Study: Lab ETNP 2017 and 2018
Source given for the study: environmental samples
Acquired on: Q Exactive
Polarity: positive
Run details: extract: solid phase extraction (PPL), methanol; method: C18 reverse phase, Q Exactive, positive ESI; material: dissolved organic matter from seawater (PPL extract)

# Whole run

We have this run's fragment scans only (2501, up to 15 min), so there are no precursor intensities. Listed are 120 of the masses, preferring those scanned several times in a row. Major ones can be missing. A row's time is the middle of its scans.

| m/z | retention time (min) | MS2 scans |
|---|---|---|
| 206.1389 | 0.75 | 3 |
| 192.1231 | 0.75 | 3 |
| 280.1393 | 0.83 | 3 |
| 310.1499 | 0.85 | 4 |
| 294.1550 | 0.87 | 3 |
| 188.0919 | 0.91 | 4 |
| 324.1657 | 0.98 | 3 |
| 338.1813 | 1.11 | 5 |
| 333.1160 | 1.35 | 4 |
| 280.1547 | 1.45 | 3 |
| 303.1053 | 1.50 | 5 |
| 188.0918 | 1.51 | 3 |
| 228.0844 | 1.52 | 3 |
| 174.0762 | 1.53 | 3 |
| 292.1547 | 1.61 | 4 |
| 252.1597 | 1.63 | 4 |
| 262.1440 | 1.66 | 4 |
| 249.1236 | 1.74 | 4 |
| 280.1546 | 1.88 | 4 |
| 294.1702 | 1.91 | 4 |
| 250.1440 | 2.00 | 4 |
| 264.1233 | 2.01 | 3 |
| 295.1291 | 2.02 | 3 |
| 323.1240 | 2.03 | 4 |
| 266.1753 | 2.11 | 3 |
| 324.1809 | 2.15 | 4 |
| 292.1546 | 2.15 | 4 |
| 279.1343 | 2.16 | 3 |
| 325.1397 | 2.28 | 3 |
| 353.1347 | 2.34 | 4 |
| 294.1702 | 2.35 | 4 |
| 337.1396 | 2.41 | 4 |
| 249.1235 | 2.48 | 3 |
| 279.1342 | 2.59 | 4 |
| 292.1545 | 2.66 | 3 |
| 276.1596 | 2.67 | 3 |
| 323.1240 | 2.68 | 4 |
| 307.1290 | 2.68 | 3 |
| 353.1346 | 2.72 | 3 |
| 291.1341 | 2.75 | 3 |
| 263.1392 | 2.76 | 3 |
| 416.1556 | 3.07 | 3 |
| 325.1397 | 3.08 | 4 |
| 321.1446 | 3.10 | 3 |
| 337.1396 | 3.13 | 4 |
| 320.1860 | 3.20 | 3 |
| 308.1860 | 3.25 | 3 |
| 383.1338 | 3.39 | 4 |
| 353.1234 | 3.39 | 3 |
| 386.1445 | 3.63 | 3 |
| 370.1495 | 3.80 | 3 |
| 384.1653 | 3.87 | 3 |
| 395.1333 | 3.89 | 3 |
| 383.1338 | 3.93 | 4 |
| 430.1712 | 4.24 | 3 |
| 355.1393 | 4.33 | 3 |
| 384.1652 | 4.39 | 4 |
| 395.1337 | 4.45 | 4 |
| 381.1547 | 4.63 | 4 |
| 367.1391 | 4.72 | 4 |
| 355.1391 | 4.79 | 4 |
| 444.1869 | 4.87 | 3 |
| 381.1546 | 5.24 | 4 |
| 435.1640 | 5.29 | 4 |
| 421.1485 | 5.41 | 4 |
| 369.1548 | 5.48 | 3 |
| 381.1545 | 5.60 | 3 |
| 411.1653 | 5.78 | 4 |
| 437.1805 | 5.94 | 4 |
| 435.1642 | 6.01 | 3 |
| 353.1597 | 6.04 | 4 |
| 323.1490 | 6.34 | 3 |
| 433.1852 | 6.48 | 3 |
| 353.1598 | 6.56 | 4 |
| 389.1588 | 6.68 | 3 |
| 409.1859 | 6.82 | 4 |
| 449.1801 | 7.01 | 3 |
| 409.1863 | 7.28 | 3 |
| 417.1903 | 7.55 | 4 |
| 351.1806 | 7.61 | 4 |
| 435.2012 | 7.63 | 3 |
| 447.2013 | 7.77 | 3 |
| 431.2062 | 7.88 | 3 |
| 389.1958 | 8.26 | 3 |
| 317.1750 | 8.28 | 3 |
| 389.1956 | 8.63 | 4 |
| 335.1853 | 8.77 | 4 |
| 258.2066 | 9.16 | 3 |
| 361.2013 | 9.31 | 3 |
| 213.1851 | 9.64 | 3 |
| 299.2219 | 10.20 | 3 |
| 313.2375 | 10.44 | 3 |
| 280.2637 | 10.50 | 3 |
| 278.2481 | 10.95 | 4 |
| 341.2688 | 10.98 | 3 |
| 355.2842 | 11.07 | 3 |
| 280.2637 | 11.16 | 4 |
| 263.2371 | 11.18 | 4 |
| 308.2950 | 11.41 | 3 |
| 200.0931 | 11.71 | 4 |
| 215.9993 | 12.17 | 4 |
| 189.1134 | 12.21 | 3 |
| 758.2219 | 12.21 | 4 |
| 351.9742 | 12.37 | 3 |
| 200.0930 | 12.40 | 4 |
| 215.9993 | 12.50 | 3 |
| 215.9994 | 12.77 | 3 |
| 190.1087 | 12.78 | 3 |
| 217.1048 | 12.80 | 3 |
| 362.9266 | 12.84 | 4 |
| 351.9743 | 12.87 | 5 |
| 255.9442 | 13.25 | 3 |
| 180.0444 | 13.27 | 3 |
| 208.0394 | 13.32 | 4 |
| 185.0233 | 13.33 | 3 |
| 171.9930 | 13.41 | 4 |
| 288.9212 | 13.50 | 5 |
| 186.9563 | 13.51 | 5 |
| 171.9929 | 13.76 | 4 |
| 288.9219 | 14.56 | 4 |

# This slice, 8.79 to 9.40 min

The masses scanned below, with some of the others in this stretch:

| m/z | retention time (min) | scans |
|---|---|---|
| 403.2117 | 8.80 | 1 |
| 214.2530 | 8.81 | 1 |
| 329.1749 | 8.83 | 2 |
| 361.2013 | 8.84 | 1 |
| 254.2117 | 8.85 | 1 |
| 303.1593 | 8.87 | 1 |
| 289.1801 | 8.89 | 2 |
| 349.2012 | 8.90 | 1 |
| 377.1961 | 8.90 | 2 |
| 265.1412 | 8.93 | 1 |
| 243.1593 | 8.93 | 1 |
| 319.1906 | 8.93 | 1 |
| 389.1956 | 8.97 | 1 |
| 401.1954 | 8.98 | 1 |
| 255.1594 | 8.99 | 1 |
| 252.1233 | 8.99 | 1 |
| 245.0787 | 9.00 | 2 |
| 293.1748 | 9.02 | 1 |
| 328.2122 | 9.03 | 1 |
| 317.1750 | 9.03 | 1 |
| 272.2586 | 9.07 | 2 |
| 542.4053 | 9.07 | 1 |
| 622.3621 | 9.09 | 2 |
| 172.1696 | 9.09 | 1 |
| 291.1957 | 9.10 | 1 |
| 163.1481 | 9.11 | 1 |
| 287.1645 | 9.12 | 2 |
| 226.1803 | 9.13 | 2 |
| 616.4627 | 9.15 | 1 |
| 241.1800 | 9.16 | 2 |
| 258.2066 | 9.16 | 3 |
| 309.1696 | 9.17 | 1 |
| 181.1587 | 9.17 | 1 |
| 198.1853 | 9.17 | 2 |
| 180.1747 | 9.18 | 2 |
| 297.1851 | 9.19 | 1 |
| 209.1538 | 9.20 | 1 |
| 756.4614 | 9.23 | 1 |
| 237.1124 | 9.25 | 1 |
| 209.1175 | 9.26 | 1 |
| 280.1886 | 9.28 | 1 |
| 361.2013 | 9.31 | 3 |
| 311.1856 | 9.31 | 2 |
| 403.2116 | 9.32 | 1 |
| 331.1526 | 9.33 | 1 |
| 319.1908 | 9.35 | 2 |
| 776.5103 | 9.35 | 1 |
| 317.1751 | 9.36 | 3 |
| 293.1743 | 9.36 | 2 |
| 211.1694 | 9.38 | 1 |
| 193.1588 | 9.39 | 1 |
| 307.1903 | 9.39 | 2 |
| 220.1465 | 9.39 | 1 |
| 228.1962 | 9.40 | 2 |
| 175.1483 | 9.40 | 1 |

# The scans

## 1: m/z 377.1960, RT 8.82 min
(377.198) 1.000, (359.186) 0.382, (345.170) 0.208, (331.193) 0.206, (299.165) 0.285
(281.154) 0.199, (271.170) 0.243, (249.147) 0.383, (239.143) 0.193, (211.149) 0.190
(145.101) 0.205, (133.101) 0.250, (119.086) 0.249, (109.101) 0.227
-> Ion C21H29O6+, likely [M+H]+ of C21H28O6; structure open.
Assigned peaks: 377.198: C21H29O6+ precursor; 359.186: C21H27O5+ (loss of H2O); 345.170: C20H25O5+ (loss of CH4O); 299.165: C19H23O3+ (loss of C2H6O3); 281.154: C19H21O2+; 271.170: C18H23O2+; 239.143: C17H19O+; 211.149: C16H19+; 145.101: C11H13+; 133.101: C10H13+; 119.086: C9H11+; 109.101: C8H13+

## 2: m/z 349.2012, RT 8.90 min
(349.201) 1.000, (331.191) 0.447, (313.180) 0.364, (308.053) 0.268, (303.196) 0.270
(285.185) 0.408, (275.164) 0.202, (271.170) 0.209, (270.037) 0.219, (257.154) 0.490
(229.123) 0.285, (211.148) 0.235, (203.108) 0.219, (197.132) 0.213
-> Ion formula C20H29O5+; adduct and structure open.
Assigned peaks: 349.201: C20H29O5+ precursor; 331.191: C20H27O4+ (loss of H2O); 313.180: C20H25O3+ (loss of 2 H2O); 303.196: C19H27O3+ (loss of CH2O2); 285.185: C19H25O2+ (loss of CH2O2 + H2O); 275.164: C17H23O3+ (loss of C3H6O2); 271.170: C18H23O2+ (loss of C2H6O3); 257.154: C17H21O2+ (loss of C3H8O3); 229.123: C15H17O2+; 211.148: C16H19+; 203.108: C13H15O2+; 197.132: C15H17+

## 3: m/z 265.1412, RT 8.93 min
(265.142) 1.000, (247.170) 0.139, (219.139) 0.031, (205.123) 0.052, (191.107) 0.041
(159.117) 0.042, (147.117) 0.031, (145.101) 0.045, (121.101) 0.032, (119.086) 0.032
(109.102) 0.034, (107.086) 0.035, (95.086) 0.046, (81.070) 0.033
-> Ion formula probably C13H22NaO4+.
Assigned peaks: 265.142: C13H22NaO4+ precursor; 205.123: C13H17O2+; 191.107: C12H15O2+; 159.117: C12H15+; 147.117: C11H15+; 145.101: C11H13+; 121.101: C9H13+; 119.086: C9H11+; 109.102: C8H13+; 107.086: C8H11+; 95.086: C7H11+; 81.070: C6H9+

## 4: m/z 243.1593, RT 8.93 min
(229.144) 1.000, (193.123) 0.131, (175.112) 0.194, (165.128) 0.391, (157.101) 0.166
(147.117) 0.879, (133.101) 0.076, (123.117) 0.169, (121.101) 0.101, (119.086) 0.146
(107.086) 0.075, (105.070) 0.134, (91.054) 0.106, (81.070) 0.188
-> Tentatively the lipid FA 12:2;O2 methyl ester (C13H22O4, [M+H]+).
Assigned peaks: 229.144: C12H21O4+ (loss of CH2); 193.123: C12H17O2+; 175.112: C12H15O+; 165.128: C11H17O+ (loss of C2H6O3); 157.101: C12H13+; 147.117: C11H15+; 133.101: C10H13+; 123.117: C9H15+; 121.101: C9H13+; 119.086: C9H11+; 107.086: C8H11+; 105.070: C8H9+; 91.054: C7H7+; 81.070: C6H9+

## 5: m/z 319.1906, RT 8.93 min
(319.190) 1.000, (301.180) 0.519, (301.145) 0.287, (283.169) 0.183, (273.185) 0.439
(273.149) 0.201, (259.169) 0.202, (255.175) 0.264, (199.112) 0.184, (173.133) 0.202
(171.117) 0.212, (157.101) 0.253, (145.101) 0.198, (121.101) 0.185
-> Ion formula C19H27O4+; adduct and structure open.
Assigned peaks: 319.190: C19H27O4+ precursor; 301.180: C19H25O3+ (loss of H2O); 283.169: C19H23O2+ (loss of 2 H2O); 273.185: C18H25O2+ (loss of CH2O2); 273.149: C17H21O3+ (loss of C2H6O); 259.169: C17H23O2+ (loss of C2H4O2); 255.175: C18H23O+ (loss of CH2O2 + H2O); 199.112: C14H15O+; 173.133: C13H17+; 171.117: C13H15+; 157.101: C12H13+; 145.101: C11H13+; 121.101: C9H13+

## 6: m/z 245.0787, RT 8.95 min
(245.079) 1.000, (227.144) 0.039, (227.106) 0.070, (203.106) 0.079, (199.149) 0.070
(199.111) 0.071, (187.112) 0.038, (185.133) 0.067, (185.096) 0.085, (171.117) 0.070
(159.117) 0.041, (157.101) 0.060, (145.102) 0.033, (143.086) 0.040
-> Ion formula probably C12H14NaO4+.

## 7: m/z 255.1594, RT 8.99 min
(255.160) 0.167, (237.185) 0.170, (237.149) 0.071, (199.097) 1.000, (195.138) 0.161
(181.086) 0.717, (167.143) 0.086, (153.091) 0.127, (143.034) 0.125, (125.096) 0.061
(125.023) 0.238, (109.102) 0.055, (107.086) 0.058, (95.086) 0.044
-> Ion formula C14H23O4+; adduct and structure open.
Assigned peaks: 255.160: C14H23O4+ precursor; 237.149: C14H21O3+ (loss of H2O); 199.097: C10H15O4+ (loss of C4H8); 195.138: C12H19O2+ (loss of C2H4O2); 181.086: C10H13O3+ (loss of C4H10O); 167.143: C11H19O+ (loss of C3H4O3); 153.091: C9H13O2+; 143.034: C6H7O4+; 125.096: C8H13O+; 125.023: C6H5O3+; 109.102: C8H13+; 107.086: C8H11+; 95.086: C7H11+

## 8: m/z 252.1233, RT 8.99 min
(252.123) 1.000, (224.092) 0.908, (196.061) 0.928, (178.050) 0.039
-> Ion formula C13H18NO4+; adduct and structure open.
Assigned peaks: 252.123: C13H18NO4+ precursor; 224.092: C11H14NO4+ (loss of C2H4); 196.061: C9H10NO4+ (loss of C4H8); 178.050: C9H8NO3+ (loss of C4H10O)

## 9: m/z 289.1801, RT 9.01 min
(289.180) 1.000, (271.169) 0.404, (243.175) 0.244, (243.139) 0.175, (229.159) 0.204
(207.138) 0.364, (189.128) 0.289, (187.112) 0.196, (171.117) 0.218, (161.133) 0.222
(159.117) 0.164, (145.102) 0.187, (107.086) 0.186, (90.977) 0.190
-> Ion formula C18H25O3+; adduct and structure open.
Assigned peaks: 289.180: C18H25O3+ precursor; 271.169: C18H23O2+ (loss of H2O); 243.175: C17H23O+ (loss of CH2O2); 243.139: C16H19O2+ (loss of C2H6O); 229.159: C16H21O+ (loss of C2H4O2); 207.138: C13H19O2+ (loss of C5H6O); 189.128: C13H17O+; 187.112: C13H15O+; 171.117: C13H15+; 161.133: C12H17+; 159.117: C12H15+; 145.102: C11H13+; 107.086: C8H11+

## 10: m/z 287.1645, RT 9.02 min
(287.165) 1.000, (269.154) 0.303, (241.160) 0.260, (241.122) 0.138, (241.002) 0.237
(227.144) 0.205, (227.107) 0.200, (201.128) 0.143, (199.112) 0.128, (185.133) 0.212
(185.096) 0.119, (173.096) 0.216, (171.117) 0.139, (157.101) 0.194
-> Ion formula C18H23O3+; adduct and structure open.
Assigned peaks: 287.165: C18H23O3+ precursor; 269.154: C18H21O2+ (loss of H2O); 241.160: C17H21O+ (loss of CH2O2); 241.122: C16H17O2+ (loss of C2H6O); 227.144: C16H19O+ (loss of C2H4O2); 227.107: C15H15O2+ (loss of C3H8O); 201.128: C14H17O+ (loss of C4H6O2); 199.112: C14H15O+ (loss of C4H8O2); 185.133: C14H17+; 185.096: C13H13O+; 173.096: C12H13O+; 171.117: C13H15+; 157.101: C12H13+

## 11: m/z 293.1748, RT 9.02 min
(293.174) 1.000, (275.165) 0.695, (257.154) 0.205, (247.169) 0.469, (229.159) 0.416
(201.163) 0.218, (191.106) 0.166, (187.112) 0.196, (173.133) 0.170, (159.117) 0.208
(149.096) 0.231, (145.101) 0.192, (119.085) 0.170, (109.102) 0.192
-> Ion formula C17H25O4+; adduct and structure open.
Assigned peaks: 293.174: C17H25O4+ precursor; 275.165: C17H23O3+ (loss of H2O); 257.154: C17H21O2+ (loss of 2 H2O); 247.169: C16H23O2+ (loss of CH2O2); 229.159: C16H21O+ (loss of CH2O2 + H2O); 201.163: C15H21+ (loss of C2H4O4); 191.106: C12H15O2+; 187.112: C13H15O+; 173.133: C13H17+; 159.117: C12H15+; 149.096: C10H13O+; 145.101: C11H13+; 119.085: C9H11+; 109.102: C8H13+

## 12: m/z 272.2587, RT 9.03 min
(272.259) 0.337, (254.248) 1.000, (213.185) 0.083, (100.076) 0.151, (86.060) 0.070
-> Ion C16H34NO2+, likely [M+H]+ of C16H33NO2; structure open.
Assigned peaks: 272.259: C16H34NO2+ precursor; 254.248: C16H32NO+ (loss of H2O); 213.185: C13H25O2+ (loss of C3H9N); 100.076: C5H10NO+; 86.060: C4H8NO+
Ranked candidates for C16H33NO2 [M+H]+: CCCCCCCCCCCCN1CCOC(O)C1 (in silico) (0.11); not listed (0.89)

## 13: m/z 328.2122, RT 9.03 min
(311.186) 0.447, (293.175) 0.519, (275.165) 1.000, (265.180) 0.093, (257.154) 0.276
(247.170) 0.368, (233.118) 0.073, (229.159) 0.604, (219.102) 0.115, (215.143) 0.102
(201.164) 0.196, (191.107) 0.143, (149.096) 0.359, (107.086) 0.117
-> Ion C17H30NO5+, likely [M+NH4]+ of C17H26O5; structure open.
Assigned peaks: 311.186: C17H27O5+ (loss of NH3); 293.175: C17H25O4+ (loss of H2O + NH3); 275.165: C17H23O3+ (loss of 2 H2O + NH3); 265.180: C16H25O3+ (loss of CH5NO2); 257.154: C17H21O2+; 247.170: C16H23O2+; 233.118: C14H17O3+; 229.159: C16H21O+; 215.143: C15H19O+; 201.164: C15H21+; 149.096: C10H13O+; 107.086: C8H11+

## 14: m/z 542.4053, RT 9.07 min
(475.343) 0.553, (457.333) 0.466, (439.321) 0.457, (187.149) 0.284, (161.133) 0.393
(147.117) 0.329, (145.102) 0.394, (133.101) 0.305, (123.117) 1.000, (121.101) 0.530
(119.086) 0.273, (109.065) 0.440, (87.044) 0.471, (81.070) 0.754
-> Ion C30H56NO7+, likely [M+NH4]+ of C30H52O7; structure open.
Assigned peaks: 475.343: C29H47O5+; 457.333: C29H45O4+; 439.321: C29H43O3+; 187.149: C14H19+; 161.133: C12H17+; 147.117: C11H15+; 145.102: C11H13+; 133.101: C10H13+; 123.117: C9H15+; 121.101: C9H13+; 119.086: C9H11+; 109.065: C7H9O+; 87.044: C4H7O2+; 81.070: C6H9+
Ranked candidates for C30H52O7 [M+NH4]+: Cubensic acid, CCC(C)CC(C=C(C)C(O)C(C)C=CC(O)C(C)C=CC(O)C(C)C=C(C)C(O)C(C)C(=O)O)CO (0.13); not listed (0.87)

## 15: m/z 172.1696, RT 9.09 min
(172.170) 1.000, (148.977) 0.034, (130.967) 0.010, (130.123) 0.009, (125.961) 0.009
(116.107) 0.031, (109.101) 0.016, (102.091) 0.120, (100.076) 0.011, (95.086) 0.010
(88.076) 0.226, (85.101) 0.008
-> Ion C10H22NO+, likely [M+H]+ of C10H21NO; structure open.
Assigned peaks: 172.170: C10H22NO+ precursor; 116.107: C6H14NO+ (loss of C4H8); 109.101: C8H13+; 102.091: C5H12NO+ (loss of C5H10); 100.076: C5H10NO+ (loss of C5H12); 95.086: C7H11+; 88.076: C4H10NO+ (loss of C6H12)
Ranked candidates for C10H21NO [M+H]+: Decanamide, CCCCCCCCCC(N)=O (0.12); N,N-Dimethyloctanamide, CCCCCCCC(=O)N(C)C (0.07); not listed (0.81)

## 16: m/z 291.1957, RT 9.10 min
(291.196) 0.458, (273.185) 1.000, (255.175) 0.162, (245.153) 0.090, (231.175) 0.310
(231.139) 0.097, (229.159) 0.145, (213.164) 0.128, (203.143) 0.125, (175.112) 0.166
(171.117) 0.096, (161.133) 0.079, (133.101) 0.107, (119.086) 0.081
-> Ion C18H27O3+, likely [M+H]+ of C18H26O3; structure open.
Assigned peaks: 291.196: C18H27O3+ precursor; 273.185: C18H25O2+ (loss of H2O); 255.175: C18H23O+ (loss of 2 H2O); 245.153: C16H21O2+ (loss of C2H6O); 231.175: C16H23O+ (loss of C2H4O2); 231.139: C15H19O2+ (loss of C3H8O); 229.159: C16H21O+ (loss of C2H6O2); 213.164: C16H21+ (loss of C2H6O3); 203.143: C14H19O+ (loss of C4H8O2); 175.112: C12H15O+; 171.117: C13H15+; 161.133: C12H17+; 133.101: C10H13+; 119.086: C9H11+

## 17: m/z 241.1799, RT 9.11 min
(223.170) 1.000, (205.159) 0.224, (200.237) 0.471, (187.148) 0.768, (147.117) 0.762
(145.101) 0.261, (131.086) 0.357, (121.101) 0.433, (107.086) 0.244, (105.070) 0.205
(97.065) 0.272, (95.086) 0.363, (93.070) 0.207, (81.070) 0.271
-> Tentatively the lipid FA 14:2;O (C14H24O3, [M+H]+).
Assigned peaks: 223.170: C14H23O2+ (loss of H2O); 205.159: C14H21O+ (loss of 2 H2O); 187.148: C14H19+ (loss of 3 H2O); 147.117: C11H15+; 145.101: C11H13+; 131.086: C10H11+; 121.101: C9H13+; 107.086: C8H11+; 105.070: C8H9+; 97.065: C6H9O+; 95.086: C7H11+; 93.070: C7H9+; 81.070: C6H9+

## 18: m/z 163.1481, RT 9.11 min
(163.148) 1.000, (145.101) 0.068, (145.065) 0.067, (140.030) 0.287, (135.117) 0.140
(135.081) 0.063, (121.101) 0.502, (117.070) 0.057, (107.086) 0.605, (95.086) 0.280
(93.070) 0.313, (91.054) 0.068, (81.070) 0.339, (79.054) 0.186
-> Ion formula C12H19+; adduct and structure open. Possibly formed in the source.
Assigned peaks: 163.148: C12H19+ precursor; 135.117: C10H15+ (loss of C2H4); 121.101: C9H13+ (loss of C3H6); 107.086: C8H11+ (loss of C4H8); 95.086: C7H11+ (loss of C5H8); 93.070: C7H9+ (loss of C5H10); 91.054: C7H7+ (loss of C5H12); 81.070: C6H9+ (loss of C6H10); 79.054: C6H7+ (loss of C6H12)

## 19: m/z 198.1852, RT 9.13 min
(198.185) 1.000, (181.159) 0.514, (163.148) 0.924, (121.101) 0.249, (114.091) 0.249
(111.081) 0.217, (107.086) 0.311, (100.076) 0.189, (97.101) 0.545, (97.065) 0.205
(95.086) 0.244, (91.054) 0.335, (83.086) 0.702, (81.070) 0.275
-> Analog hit: 3-hydroxylauric acid | CCCCCCCCCC(O)CC(=O)O | [M+H-H2O]+ | delta -0.9840 | +HN -O. That gives C12H24NO+. Probably O replaced by NH (such as acid to amide); the site is not known.
Assigned peaks: 198.185: C12H24NO+ precursor; 181.159: C12H21O+ (loss of NH3); 163.148: C12H19+ (loss of H2O + NH3); 121.101: C9H13+; 114.091: C6H12NO+ (loss of C6H12); 111.081: C7H11O+ (loss of C5H13N); 107.086: C8H11+; 100.076: C5H10NO+ (loss of C7H14); 97.101: C7H13+; 97.065: C6H9O+; 95.086: C7H11+; 83.086: C6H11+; 81.070: C6H9+

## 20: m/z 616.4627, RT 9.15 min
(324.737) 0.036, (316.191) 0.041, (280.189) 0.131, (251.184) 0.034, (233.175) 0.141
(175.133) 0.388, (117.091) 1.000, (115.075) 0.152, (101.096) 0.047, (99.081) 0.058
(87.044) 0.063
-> PPG (10), CC(O)COC(C)COC(C)COC(C)COC(C)COC(C)COC(C)COC(C)COC(C)COC(C)CO or a close isomer (C30H62O11, [M+NH4]+).
Assigned peaks: 316.191: C19H26NO3+; 233.175: C12H25O4+; 175.133: C9H19O3+; 117.091: C6H13O2+; 115.075: C6H11O2+; 101.096: C6H13O+; 99.081: C6H11O+; 87.044: C4H7O2+
Ranked candidates for C30H62O11 [M+NH4]+: PPG (10), CC(O)COC(C)COC(C)COC(C)COC(C)COC(C)COC(C)COC(C)COC(C)COC(C)CO (0.47); CC(O)COC(C)COC(C)COC(C)COC(C)COCC(C)OCC(C)OCC(C)OCC(C)OCC(C)O (0.10); not listed (0.43)

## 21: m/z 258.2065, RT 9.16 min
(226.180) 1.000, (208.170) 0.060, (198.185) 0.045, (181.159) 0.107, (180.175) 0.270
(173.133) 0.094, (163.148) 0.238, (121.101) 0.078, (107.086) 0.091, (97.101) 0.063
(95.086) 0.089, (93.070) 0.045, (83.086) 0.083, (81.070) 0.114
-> Comes out with scan 17, and together they fit one molecule, C14H24O3, as [M+H]+ there and [M+NH4]+ here. That would make the ion C14H28NO3+.
Assigned peaks: 226.180: C13H24NO2+ (loss of CH4O); 208.170: C13H22NO+; 198.185: C12H24NO+ (loss of C2H4O2); 181.159: C12H21O+ (loss of C2H7NO2); 180.175: C12H22N+ (loss of C2H6O3); 173.133: C13H17+; 163.148: C12H19+; 121.101: C9H13+; 107.086: C8H11+; 97.101: C7H13+; 95.086: C7H11+; 93.070: C7H9+; 83.086: C6H11+; 81.070: C6H9+

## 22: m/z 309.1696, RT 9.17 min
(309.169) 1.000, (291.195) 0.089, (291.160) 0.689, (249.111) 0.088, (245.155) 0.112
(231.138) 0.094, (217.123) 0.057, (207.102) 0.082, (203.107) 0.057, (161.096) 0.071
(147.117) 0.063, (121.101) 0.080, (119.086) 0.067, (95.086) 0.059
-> Ion C17H25O5+, likely [M+H]+ of C17H24O5; structure open.
Assigned peaks: 309.169: C17H25O5+ precursor; 291.160: C17H23O4+ (loss of H2O); 245.155: C16H21O2+ (loss of CH2O2 + H2O); 231.138: C15H19O2+ (loss of C2H6O3); 217.123: C14H17O2+ (loss of C3H8O3); 207.102: C12H15O3+; 203.107: C13H15O2+; 161.096: C11H13O+; 147.117: C11H15+; 121.101: C9H13+; 119.086: C9H11+; 95.086: C7H11+

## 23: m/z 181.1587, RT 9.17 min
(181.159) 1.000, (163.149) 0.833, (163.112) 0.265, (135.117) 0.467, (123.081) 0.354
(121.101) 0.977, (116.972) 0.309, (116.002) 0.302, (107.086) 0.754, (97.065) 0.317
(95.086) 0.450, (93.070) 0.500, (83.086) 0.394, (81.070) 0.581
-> Ion formula C12H21O+; adduct and structure open.
Assigned peaks: 181.159: C12H21O+ precursor; 163.149: C12H19+ (loss of H2O); 135.117: C10H15+ (loss of C2H6O); 123.081: C8H11O+ (loss of C4H10); 121.101: C9H13+ (loss of C3H8O); 107.086: C8H11+ (loss of C4H10O); 97.065: C6H9O+ (loss of C6H12); 95.086: C7H11+ (loss of C5H10O); 93.070: C7H9+ (loss of C5H12O); 83.086: C6H11+ (loss of C6H10O); 81.070: C6H9+

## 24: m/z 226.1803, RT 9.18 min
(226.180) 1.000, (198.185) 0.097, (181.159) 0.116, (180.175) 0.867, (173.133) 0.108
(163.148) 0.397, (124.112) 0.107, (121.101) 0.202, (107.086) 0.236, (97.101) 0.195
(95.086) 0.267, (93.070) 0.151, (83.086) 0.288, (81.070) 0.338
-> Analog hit: Brassylic acid | O=C(O)CCCCCCCCCCCC(=O)O | [M+H-H2O]+ | delta -0.9840 | +HN -O. That gives C13H24NO2+. Suggests O replaced by NH (such as acid to amide). Treat the relationship as a lead only.
Assigned peaks: 226.180: C13H24NO2+ precursor; 181.159: C12H21O+ (loss of CH3NO); 180.175: C12H22N+ (loss of CH2O2); 173.133: C13H17+ (loss of 2 H2O + NH3); 163.148: C12H19+ (loss of CH5NO2); 124.112: C8H14N+; 121.101: C9H13+; 107.086: C8H11+; 97.101: C7H13+; 95.086: C7H11+; 93.070: C7H9+; 83.086: C6H11+; 81.070: C6H9+

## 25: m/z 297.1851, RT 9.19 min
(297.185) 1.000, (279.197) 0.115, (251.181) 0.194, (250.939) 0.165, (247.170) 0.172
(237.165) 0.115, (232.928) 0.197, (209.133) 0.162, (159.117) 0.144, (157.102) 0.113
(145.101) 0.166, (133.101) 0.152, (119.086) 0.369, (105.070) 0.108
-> Ion formula C20H25O2+; adduct and structure open.
Assigned peaks: 297.185: C20H25O2+ precursor; 247.170: C16H23O2+ (loss of C4H2); 209.133: C16H17+ (loss of C4H8O2); 159.117: C12H15+; 157.102: C12H13+; 145.101: C11H13+; 133.101: C10H13+; 119.086: C9H11+; 105.070: C8H9+

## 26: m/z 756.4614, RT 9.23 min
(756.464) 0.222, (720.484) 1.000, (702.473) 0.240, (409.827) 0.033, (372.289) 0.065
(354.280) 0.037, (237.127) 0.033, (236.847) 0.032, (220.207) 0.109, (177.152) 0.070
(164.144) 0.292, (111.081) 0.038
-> Losses from the precursor: HCl to 720.484. By mass alone: 164.144 C11H18N+.

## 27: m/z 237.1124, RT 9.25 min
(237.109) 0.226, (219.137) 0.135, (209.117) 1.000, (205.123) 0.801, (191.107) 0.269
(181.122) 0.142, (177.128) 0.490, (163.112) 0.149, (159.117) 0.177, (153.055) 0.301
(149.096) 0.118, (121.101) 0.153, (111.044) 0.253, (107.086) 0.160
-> Ion formula C13H17O4+; adduct and structure open.
Assigned peaks: 209.117: C12H17O3+ (loss of CO); 191.107: C12H15O2+ (loss of CH2O2); 181.122: C11H17O2+ (loss of C2O2); 163.112: C11H15O+ (loss of C2H2O3); 159.117: C12H15+ (loss of CH2O4); 153.055: C8H9O3+ (loss of C5H8O); 149.096: C10H13O+ (loss of C3H4O3); 121.101: C9H13+; 111.044: C6H7O2+; 107.086: C8H11+

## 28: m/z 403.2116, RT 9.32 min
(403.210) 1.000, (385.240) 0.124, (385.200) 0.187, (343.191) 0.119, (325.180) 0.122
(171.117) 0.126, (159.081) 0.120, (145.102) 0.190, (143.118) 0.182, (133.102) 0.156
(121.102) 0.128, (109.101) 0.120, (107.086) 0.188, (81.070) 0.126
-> Ion formula C23H31O6+; adduct and structure open.
Assigned peaks: 403.210: C23H31O6+ precursor; 343.191: C21H27O4+ (loss of C2H4O2); 325.180: C21H25O3+ (loss of C2H6O3); 171.117: C13H15+; 159.081: C11H11O+; 145.102: C11H13+; 133.102: C10H13+; 121.102: C9H13+; 109.101: C8H13+; 107.086: C8H11+; 81.070: C6H9+
Ranked candidates for C23H30O6 [M+H]+: Cortisone acetate, CC(=O)OCC(=O)C1(O)CCC2C3CCC4=CC(=O)CCC4(C)C3C(=O)CC21C (0.16); not listed (0.84)

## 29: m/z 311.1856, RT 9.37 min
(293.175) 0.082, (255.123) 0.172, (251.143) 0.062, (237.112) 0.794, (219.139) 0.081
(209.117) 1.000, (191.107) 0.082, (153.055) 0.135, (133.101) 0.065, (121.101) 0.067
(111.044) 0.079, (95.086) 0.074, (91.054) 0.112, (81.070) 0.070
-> Ion formula probably C17H27O5+.
Assigned peaks: 293.175: C17H25O4+ (loss of H2O); 255.123: C13H19O5+ (loss of C4H8); 237.112: C13H17O4+ (loss of C4H10O); 219.139: C14H19O2+ (loss of C3H8O3); 209.117: C12H17O3+; 191.107: C12H15O2+; 153.055: C8H9O3+; 133.101: C10H13+; 121.101: C9H13+; 111.044: C6H7O2+; 95.086: C7H11+; 91.054: C7H7+; 81.070: C6H9+

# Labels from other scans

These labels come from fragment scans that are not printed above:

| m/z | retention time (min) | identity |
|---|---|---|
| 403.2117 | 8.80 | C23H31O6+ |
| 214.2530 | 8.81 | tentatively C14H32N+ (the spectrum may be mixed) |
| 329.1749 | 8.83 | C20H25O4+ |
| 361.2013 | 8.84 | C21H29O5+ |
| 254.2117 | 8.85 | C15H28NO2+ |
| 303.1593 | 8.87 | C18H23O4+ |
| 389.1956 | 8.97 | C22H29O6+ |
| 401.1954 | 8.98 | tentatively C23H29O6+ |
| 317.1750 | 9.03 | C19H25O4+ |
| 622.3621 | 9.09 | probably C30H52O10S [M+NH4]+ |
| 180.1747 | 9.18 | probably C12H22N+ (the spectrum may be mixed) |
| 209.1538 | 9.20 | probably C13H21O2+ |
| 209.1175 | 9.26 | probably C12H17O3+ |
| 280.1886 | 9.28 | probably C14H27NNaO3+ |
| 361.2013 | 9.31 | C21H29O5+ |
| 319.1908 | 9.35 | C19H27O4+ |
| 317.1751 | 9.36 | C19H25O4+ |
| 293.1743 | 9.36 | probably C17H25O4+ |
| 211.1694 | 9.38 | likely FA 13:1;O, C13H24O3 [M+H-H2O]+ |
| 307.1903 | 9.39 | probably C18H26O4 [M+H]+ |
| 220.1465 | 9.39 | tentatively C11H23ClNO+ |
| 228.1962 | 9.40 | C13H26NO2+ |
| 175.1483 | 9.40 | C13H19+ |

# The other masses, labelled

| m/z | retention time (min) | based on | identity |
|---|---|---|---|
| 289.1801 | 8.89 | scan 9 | C18H25O3+ |
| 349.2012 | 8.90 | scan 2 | C20H29O5+ |
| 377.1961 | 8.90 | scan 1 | probably C21H28O6 [M+H]+ |
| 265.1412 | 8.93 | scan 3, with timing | probably [M+Na]+ of the molecule that gives 243.1593 (tentatively FA 12:2;O2 methyl ester) |
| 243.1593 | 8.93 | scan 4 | tentatively FA 12:2;O2 methyl ester, C13H22O4 [M+H]+ |
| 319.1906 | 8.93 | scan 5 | C19H27O4+ |
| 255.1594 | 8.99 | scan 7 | C14H23O4+ |
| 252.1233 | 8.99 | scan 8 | C13H18NO4+ |
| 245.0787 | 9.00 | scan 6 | tentatively C12H14NaO4+ |
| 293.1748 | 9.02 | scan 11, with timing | probably [M+H-H2O]+ of the molecule that gives 328.2122 (C17H26O5) |
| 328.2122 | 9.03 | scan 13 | probably C17H26O5 [M+NH4]+ |
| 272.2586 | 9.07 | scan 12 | probably C16H33NO2 [M+H]+ |
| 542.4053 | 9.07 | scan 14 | probably C30H52O7 [M+NH4]+ |
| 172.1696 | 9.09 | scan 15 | probably C10H21NO [M+H]+ |
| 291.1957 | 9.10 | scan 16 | probably C18H26O3 [M+H]+ |
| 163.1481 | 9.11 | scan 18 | C12H19+ |
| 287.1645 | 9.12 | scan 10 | C18H23O3+ |
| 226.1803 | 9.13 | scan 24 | C13H24NO2+ |
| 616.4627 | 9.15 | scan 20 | PPG (10) or an isomer, C30H62O11 [M+NH4]+, usually a lab contaminant |
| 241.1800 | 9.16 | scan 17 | tentatively FA 14:2;O, C14H24O3 [M+H]+ |
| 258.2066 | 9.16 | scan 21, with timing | probably [M+NH4]+ of the molecule that gives 241.1800 (tentatively FA 14:2;O) |
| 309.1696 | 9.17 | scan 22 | probably C17H24O5 [M+H]+ |
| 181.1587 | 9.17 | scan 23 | C12H21O+ |
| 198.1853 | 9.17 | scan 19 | C12H24NO+ |
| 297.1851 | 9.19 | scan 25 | C20H25O2+ |
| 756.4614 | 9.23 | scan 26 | unassigned |
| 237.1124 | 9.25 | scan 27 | C13H17O4+ |
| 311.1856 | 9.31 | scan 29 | tentatively C17H27O5+ |
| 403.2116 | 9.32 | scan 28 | C23H31O6+ |
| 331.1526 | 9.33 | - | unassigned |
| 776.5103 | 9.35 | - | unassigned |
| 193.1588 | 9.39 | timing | probably [M+H-2H2O]+ of the molecule that gives 211.1694 (likely FA 13:1;O) |

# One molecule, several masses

- At 8.93 min, 2 masses probably come from one molecule, tentatively FA 12:2;O2 methyl ester (C13H22O4): 243.1593 [M+H]+ and 265.1412 [M+Na]+.
- At 9.03 min, 2 masses probably come from one molecule, C17H26O5: 328.2122 [M+NH4]+ and 293.1748 [M+H-H2O]+.
- At 9.16 min, 2 masses probably come from one molecule, tentatively FA 14:2;O (C14H24O3): 241.1800 [M+H]+ and 258.2066 [M+NH4]+.
- At 9.38 min, 2 masses probably come from one molecule, likely FA 13:1;O (C13H24O3): 211.1694 [M+H-H2O]+ and 193.1588 [M+H-2H2O]+.